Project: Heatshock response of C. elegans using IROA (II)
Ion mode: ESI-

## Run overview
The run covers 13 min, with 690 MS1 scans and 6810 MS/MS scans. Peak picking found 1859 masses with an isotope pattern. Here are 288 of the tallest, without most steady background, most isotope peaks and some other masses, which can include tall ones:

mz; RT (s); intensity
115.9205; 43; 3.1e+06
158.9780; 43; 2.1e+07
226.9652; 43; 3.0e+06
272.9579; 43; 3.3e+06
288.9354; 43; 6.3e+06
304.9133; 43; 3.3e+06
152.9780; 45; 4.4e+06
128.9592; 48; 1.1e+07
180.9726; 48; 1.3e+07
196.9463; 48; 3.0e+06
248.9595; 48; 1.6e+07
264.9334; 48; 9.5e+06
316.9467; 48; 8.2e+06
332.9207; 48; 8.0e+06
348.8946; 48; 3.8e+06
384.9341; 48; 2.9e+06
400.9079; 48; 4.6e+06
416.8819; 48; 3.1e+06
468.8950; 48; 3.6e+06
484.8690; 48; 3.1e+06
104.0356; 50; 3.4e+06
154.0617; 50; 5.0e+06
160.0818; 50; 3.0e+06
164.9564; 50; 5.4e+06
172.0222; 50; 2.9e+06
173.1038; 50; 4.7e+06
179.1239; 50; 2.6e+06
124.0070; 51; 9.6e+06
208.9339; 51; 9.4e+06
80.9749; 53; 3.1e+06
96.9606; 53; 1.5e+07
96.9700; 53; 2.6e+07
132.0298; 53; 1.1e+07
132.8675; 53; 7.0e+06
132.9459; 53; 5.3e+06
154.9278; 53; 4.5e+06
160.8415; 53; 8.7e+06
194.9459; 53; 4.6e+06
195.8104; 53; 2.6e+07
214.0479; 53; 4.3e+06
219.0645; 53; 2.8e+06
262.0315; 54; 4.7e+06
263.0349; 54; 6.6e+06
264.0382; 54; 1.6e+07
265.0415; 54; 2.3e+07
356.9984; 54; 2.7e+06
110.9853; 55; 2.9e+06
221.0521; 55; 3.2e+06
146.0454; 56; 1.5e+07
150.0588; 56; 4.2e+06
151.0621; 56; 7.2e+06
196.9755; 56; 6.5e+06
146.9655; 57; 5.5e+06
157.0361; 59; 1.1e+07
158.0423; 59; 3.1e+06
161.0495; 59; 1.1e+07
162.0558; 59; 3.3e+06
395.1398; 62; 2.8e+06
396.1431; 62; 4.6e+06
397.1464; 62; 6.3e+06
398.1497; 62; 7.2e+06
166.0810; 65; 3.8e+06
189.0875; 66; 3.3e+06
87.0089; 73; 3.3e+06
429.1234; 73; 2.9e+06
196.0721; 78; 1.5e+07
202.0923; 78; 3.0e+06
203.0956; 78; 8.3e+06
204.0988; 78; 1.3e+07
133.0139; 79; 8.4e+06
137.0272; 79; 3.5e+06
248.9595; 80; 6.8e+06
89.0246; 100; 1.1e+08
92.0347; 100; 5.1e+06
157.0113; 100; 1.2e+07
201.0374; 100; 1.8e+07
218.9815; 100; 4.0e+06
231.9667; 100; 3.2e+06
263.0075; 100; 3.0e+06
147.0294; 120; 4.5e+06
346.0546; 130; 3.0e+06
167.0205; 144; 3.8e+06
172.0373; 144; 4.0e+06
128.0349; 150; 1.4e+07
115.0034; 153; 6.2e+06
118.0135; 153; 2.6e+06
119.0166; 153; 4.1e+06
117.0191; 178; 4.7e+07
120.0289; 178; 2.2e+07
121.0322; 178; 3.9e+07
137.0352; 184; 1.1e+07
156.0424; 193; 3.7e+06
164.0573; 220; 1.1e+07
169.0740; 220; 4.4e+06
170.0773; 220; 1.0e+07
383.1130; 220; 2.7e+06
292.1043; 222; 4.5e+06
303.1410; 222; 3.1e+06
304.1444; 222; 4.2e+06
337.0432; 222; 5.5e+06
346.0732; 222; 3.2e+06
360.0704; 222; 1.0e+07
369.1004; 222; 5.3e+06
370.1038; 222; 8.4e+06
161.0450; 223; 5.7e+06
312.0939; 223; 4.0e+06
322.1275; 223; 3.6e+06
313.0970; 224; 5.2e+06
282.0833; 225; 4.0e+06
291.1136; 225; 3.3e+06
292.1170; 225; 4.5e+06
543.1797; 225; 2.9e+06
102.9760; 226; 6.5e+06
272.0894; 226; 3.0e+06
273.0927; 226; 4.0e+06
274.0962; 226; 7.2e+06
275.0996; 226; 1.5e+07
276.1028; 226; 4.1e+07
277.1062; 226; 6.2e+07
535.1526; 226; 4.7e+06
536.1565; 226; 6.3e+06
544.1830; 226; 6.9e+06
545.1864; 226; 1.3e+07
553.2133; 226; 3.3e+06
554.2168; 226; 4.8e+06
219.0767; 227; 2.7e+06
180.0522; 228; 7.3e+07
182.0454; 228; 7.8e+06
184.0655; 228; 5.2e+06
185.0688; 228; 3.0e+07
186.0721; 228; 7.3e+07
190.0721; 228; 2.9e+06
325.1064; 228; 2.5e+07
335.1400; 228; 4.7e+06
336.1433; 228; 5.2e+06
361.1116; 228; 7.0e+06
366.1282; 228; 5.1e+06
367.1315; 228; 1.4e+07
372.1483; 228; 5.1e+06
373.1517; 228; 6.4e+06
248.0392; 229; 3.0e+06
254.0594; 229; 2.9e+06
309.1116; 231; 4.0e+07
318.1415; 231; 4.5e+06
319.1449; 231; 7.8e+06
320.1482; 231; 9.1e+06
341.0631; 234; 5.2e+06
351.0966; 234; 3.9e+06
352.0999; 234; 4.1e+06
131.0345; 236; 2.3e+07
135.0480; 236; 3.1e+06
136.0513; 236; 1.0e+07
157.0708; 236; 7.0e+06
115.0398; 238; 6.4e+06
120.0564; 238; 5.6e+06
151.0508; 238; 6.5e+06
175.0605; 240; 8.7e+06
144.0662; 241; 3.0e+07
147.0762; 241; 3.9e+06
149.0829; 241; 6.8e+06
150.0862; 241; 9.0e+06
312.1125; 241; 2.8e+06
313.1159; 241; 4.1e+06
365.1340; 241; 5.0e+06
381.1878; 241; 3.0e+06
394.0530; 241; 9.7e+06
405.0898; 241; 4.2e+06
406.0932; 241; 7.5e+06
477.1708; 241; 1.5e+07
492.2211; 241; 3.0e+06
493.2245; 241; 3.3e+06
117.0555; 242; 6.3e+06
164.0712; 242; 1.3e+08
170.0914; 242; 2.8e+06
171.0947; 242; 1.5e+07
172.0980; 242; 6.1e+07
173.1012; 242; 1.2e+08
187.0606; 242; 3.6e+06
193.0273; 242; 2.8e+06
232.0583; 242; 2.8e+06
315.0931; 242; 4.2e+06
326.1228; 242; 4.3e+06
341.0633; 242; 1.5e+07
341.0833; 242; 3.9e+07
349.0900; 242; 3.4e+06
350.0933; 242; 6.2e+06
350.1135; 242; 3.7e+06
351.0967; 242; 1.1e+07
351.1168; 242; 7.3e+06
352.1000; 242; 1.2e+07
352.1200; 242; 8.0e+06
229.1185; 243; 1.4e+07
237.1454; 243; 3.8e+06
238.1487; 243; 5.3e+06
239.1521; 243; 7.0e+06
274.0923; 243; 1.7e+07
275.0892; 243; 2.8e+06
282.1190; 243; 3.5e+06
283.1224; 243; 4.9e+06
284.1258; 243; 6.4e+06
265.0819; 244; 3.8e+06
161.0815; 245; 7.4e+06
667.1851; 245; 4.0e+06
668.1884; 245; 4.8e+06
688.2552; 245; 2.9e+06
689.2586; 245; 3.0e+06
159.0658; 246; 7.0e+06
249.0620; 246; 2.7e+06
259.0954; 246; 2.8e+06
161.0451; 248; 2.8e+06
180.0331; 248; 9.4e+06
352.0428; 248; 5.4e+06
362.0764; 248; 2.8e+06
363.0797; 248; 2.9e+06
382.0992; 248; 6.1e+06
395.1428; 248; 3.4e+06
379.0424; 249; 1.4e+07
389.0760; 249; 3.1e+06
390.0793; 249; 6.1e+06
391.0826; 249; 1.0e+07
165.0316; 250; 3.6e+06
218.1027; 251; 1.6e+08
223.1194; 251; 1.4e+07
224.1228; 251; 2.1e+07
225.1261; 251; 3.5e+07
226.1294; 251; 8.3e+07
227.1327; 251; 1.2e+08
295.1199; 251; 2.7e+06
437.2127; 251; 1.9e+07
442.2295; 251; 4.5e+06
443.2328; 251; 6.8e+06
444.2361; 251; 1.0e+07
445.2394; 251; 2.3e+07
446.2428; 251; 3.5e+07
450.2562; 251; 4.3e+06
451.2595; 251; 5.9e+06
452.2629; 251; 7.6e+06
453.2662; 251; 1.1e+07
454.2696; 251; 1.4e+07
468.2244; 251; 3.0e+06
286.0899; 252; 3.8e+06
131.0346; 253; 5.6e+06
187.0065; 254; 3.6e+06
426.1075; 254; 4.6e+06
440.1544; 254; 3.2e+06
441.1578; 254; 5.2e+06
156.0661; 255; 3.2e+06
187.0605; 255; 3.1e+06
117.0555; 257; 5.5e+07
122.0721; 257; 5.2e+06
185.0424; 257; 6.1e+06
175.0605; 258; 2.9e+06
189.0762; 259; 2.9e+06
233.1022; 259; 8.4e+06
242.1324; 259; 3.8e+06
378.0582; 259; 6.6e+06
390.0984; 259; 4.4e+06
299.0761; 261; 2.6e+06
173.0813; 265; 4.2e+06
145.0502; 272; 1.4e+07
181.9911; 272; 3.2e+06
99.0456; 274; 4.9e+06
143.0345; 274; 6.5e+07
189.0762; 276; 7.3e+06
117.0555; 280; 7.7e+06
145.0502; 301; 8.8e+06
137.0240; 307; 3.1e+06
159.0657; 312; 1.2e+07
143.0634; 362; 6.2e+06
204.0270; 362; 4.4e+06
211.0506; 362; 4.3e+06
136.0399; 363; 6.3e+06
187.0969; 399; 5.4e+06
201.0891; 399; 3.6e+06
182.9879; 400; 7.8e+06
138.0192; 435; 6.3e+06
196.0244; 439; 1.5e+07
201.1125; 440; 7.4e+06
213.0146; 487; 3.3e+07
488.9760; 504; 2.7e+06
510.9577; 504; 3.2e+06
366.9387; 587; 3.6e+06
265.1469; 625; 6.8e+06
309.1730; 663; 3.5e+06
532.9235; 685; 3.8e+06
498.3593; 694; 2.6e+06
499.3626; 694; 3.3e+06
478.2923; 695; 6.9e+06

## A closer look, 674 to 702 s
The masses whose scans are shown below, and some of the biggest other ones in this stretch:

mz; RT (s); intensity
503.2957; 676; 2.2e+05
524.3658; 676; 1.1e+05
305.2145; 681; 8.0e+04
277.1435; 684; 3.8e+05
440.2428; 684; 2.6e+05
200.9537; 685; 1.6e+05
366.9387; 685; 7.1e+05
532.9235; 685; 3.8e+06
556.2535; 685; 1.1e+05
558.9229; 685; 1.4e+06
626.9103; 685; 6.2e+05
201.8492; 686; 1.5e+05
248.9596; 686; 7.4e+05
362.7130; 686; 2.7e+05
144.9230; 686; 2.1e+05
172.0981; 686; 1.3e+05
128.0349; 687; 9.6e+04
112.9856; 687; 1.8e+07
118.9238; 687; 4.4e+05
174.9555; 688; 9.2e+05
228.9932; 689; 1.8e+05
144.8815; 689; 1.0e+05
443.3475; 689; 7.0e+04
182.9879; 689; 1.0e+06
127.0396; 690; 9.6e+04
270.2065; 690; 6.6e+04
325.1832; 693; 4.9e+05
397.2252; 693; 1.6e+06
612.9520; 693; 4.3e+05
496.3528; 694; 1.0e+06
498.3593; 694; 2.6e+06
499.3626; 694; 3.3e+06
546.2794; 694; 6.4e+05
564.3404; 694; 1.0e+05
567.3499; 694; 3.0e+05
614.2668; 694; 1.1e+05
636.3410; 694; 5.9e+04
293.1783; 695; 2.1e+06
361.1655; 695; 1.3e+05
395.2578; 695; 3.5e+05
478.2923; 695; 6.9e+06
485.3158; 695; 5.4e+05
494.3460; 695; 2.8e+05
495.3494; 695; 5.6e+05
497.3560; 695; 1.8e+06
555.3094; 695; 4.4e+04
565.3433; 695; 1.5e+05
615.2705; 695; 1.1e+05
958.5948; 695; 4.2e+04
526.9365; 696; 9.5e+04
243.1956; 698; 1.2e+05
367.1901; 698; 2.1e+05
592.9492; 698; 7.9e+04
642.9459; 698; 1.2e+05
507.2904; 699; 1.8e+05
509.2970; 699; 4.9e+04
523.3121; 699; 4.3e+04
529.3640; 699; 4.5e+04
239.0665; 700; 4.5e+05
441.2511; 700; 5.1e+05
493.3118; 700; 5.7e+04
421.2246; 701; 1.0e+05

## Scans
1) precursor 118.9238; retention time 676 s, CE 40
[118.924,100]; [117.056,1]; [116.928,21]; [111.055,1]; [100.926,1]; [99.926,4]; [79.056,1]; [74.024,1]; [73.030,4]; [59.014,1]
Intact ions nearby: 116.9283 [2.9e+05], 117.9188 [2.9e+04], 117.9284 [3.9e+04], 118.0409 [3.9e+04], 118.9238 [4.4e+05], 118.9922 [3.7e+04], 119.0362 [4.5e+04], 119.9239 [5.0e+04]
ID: Reads as inorganic or metal-containing ion. Estimated probability 0.80.

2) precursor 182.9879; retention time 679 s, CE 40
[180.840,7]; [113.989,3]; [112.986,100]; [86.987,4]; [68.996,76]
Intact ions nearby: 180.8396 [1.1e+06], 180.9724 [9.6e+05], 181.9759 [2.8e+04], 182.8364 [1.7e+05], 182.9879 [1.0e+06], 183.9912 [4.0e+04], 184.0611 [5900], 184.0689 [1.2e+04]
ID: Ion formula C3HF6O2-; adduct and structure open. Estimated probability 0.99.
Peaks:
- 112.986 = C2F3O2-
- 68.996 = CF3-

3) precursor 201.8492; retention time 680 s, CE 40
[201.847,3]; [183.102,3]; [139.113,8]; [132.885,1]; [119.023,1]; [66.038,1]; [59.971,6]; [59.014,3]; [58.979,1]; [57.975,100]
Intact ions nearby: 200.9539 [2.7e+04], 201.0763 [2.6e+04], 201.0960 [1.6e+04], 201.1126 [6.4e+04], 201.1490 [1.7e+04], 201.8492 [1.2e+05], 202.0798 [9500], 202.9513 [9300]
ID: Reads as inorganic or metal-containing ion. Estimated probability 0.80. The spectrum may be mixed.

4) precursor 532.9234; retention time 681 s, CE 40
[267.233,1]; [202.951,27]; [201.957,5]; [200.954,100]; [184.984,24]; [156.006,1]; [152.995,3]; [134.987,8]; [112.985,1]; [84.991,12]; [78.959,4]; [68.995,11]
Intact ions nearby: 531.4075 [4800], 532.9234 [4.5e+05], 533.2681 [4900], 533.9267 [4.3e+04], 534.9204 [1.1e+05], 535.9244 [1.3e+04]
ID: Reads as inorganic or metal-containing ion. Estimated probability 0.80.

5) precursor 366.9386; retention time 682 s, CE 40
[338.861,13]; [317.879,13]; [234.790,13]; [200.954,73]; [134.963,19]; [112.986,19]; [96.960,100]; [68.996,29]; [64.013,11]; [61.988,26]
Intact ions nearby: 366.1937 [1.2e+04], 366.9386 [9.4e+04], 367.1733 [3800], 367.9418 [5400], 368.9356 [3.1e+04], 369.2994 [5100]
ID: Reads as inorganic or metal-containing ion. Estimated probability 0.80.

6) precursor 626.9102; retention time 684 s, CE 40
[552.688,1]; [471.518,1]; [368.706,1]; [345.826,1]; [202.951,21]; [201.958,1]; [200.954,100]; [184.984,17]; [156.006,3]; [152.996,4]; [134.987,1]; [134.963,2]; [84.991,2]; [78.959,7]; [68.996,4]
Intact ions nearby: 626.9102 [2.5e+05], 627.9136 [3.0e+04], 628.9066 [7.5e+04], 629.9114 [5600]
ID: Reads as inorganic or metal-containing ion. Estimated probability 0.80.

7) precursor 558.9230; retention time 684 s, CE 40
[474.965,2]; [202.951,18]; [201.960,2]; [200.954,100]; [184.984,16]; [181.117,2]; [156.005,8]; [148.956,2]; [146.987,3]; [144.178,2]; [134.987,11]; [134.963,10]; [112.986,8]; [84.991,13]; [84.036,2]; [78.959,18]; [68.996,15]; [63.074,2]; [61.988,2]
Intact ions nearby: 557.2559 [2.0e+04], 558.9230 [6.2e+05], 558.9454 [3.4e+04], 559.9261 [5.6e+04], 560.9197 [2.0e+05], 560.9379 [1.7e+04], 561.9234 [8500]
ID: Reads as inorganic or metal-containing ion. Estimated probability 0.80.

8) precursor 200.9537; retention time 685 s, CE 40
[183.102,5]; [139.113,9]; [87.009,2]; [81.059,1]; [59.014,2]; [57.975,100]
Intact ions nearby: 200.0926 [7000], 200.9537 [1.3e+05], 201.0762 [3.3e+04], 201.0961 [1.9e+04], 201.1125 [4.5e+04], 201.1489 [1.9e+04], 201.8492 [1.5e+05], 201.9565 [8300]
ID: Reads as inorganic or metal-containing ion. Estimated probability 0.80.

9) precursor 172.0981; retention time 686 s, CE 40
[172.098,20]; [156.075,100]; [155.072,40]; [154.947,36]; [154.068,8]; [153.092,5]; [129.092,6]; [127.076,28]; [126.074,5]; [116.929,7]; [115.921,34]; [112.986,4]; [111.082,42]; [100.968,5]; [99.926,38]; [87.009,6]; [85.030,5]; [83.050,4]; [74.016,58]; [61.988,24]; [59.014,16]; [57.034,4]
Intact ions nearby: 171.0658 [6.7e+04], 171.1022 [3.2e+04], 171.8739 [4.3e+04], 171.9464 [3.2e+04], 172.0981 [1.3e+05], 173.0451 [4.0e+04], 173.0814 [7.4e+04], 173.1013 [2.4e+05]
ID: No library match. No formula scored well. Neutral losses: NH3 to 155.072, CH3NO to 127.076.

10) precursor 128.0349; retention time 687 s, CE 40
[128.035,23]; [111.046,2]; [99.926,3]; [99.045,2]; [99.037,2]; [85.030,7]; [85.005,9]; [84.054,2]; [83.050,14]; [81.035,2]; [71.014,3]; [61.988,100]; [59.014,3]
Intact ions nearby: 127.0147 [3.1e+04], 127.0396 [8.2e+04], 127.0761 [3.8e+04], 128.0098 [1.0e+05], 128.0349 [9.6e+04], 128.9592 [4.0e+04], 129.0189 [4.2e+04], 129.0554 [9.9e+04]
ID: Ion formula C5H6NO3-; adduct and structure open. Estimated probability 0.98.
Peaks:
- 128.035 = C5H6NO3- precursor
- 85.030 = C4H5O2-

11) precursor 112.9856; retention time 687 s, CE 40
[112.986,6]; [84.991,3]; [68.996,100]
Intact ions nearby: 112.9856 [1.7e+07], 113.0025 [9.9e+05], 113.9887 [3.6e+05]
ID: Ion formula C2F3O2-; adduct and structure open. Possibly formed in the source. Estimated probability 0.97.
Peaks:
- 112.986 = C2F3O2- precursor
- 68.996 = CF3-

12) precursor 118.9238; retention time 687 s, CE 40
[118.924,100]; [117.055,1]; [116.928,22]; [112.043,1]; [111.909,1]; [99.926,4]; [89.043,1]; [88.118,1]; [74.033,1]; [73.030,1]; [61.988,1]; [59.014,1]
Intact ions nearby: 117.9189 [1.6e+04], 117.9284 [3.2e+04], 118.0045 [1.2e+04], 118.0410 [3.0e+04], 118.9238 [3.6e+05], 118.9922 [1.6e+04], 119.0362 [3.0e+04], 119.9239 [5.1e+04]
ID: Reads as inorganic or metal-containing ion. Estimated probability 0.80.

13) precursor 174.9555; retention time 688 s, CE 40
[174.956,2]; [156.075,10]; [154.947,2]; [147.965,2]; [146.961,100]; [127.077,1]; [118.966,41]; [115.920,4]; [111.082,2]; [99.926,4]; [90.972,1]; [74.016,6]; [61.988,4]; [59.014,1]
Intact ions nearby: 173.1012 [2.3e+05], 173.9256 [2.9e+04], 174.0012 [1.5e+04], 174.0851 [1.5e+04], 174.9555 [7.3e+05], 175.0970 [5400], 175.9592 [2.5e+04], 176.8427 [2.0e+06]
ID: Reads as calcium adduct ion (CaC3H3O6-). This scan alone may not settle the call. Estimated probability 0.87.

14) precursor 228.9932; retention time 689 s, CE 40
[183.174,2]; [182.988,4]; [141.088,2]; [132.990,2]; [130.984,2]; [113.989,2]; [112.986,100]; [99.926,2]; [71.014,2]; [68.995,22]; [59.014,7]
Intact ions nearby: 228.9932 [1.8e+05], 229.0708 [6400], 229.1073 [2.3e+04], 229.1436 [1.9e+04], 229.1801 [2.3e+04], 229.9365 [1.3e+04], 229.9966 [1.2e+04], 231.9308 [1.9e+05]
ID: Ion formula C4H3F6O4-; adduct and structure open. Estimated probability 0.99.
Peaks:
- 112.986 = C2F3O2-
- 68.995 = CF3-
- 59.014 = C2H3O2-

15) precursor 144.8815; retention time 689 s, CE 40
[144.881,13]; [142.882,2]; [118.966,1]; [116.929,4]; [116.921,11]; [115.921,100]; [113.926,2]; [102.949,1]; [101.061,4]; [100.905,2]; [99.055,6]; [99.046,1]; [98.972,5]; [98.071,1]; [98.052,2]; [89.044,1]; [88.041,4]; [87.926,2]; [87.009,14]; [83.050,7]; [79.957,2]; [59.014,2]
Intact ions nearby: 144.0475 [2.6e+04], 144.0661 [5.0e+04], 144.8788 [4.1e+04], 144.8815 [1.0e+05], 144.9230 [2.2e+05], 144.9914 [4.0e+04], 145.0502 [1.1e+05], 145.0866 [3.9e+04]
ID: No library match. No formula scored well. The spectrum may be mixed.

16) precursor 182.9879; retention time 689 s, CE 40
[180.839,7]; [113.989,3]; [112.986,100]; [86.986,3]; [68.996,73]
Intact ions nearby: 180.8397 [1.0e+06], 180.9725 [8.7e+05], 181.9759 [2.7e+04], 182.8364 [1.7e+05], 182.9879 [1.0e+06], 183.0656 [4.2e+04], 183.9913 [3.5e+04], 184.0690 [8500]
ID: Ion formula C3HF6O2-; adduct and structure open. Estimated probability 0.99.
Peaks:
- 112.986 = C2F3O2-
- 68.996 = CF3-

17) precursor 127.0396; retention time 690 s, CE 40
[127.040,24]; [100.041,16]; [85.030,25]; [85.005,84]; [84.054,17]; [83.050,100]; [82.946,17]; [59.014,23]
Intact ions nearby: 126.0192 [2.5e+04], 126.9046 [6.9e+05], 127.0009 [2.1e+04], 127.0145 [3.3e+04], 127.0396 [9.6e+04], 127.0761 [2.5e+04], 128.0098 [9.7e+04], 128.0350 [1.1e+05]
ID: Ion formula C6H7O3-; adduct and structure open. Estimated probability 0.99.
Peaks:
- 127.040 = C6H7O3- precursor
- 85.030 = C4H5O2-
- 83.050 = C5H7O-
- 59.014 = C2H3O2-

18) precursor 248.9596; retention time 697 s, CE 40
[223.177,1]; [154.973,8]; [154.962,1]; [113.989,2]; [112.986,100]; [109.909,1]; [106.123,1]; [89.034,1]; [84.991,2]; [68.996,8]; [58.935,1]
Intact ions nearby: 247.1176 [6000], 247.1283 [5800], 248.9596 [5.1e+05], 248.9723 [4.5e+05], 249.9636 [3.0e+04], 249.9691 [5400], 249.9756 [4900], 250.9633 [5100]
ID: Reads as inorganic or metal-containing ion. Estimated probability 0.80.

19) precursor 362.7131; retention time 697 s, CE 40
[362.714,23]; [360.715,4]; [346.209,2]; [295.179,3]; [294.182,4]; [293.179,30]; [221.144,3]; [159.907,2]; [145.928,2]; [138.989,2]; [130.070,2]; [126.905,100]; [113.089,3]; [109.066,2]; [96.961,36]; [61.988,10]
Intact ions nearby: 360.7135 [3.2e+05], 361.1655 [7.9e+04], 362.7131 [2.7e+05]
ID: Reads as inorganic or metal-containing ion. Estimated probability 0.80.

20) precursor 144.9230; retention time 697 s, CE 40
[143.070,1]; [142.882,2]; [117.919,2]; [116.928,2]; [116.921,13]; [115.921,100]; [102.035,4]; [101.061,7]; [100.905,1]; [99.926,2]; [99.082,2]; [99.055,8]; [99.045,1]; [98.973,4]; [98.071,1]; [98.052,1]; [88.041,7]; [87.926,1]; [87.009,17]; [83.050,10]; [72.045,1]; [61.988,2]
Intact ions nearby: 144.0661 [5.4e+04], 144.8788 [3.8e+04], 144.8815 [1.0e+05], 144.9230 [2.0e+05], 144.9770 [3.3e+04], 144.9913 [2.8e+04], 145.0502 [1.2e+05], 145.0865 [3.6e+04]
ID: Reads as iron adduct ion (FeC2HO4-). Estimated probability 0.87. The spectrum may be mixed.

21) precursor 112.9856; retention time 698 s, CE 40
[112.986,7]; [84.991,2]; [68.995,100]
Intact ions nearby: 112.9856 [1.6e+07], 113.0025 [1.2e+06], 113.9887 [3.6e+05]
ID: Ion formula C2F3O2-; adduct and structure open. Estimated probability 0.97. Likely class: Carboxylic acids and derivatives. Possibly formed in the source.
Peaks:
- 112.986 = C2F3O2- precursor
- 68.995 = CF3-

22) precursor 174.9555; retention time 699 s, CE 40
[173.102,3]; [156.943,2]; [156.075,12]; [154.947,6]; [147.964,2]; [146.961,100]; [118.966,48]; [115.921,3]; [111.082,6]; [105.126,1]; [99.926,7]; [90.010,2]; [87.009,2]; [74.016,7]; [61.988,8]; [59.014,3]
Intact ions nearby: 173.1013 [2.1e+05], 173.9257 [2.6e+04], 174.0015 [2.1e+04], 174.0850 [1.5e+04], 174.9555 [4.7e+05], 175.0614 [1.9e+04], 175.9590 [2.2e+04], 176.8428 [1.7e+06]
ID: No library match. No formula scored well. Neutral losses: CO to 146.961.

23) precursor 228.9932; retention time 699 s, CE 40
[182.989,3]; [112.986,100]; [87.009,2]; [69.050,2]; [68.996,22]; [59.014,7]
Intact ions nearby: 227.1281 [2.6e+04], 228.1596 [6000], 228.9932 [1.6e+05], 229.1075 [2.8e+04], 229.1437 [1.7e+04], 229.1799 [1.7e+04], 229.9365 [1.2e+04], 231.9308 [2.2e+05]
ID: Ion formula C4H3F6O4-; adduct and structure open. Estimated probability 0.99.
Peaks:
- 112.986 = C2F3O2-
- 68.996 = CF3-
- 59.014 = C2H3O2-

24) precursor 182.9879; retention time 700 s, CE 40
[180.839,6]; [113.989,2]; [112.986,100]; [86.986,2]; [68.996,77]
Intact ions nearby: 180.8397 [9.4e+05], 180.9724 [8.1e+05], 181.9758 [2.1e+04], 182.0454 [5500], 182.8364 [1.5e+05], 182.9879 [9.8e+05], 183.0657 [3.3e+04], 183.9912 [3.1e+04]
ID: Ion formula C3HF6O2-; adduct and structure open. Estimated probability 0.99. Likely class: Organooxygen compounds.
Peaks:
- 112.986 = C2F3O2-
- 68.996 = CF3-

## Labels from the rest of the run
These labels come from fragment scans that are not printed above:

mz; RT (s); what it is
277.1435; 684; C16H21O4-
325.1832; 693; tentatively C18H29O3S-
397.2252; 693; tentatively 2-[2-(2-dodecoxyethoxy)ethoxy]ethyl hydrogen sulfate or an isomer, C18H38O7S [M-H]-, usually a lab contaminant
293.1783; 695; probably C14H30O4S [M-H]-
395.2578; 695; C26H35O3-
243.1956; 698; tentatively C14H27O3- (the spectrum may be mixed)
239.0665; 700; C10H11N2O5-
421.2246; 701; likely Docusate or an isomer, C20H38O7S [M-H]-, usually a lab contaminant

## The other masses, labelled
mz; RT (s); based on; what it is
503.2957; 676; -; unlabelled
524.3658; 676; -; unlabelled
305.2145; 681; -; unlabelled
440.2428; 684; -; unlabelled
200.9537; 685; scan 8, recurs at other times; probably an inorganic or metal-containing ion (perhaps background, or a peak's tail)
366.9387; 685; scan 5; probably an inorganic or metal-containing ion
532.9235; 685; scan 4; probably an inorganic or metal-containing ion
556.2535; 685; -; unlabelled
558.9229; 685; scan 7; probably an inorganic or metal-containing ion
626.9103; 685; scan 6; probably an inorganic or metal-containing ion
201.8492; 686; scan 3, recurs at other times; probably an inorganic or metal-containing ion (perhaps background, or a peak's tail)
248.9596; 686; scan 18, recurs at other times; probably an inorganic or metal-containing ion (perhaps background, or a peak's tail)
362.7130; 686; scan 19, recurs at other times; probably an inorganic or metal-containing ion (perhaps background, or a peak's tail)
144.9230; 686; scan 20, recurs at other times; probably an iron adduct ion (perhaps background, or a peak's tail)
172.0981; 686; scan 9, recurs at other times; unlabelled (perhaps background, or a peak's tail)
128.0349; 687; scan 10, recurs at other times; C5H6NO3- (perhaps background, or a peak's tail)
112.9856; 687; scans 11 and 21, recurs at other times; C2F3O2- (perhaps background, or a peak's tail)
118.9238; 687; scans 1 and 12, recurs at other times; probably an inorganic or metal-containing ion (perhaps background, or a peak's tail)
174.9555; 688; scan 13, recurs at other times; probably a calcium adduct ion (perhaps background, or a peak's tail)
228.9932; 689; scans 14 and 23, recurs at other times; C4H3F6O4- (perhaps background, or a peak's tail)
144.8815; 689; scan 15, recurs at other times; unlabelled (perhaps background, or a peak's tail)
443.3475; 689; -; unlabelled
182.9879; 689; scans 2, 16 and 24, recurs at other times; C3HF6O2- (perhaps background, or a peak's tail)
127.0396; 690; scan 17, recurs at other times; C6H7O3- (perhaps background, or a peak's tail)
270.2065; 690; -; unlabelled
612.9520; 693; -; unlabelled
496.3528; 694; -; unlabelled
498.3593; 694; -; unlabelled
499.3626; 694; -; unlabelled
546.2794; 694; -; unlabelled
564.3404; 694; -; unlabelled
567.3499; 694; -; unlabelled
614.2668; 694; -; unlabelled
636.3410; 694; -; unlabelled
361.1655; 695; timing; probably [M-H+HCOONa]- of the molecule that gives 293.1783 (C14H30O4S)
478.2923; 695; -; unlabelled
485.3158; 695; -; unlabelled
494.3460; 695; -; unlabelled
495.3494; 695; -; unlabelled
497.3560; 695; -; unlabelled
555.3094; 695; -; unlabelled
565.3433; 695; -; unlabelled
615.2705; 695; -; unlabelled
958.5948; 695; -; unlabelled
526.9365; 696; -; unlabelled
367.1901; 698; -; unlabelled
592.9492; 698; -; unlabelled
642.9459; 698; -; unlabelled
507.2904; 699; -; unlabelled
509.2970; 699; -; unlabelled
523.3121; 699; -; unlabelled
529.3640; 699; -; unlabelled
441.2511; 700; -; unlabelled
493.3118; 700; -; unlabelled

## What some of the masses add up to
- At 695 s, 2 masses probably come from one molecule, C14H30O4S: 293.1783 [M-H]- and 361.1655 [M-H+HCOONa]-.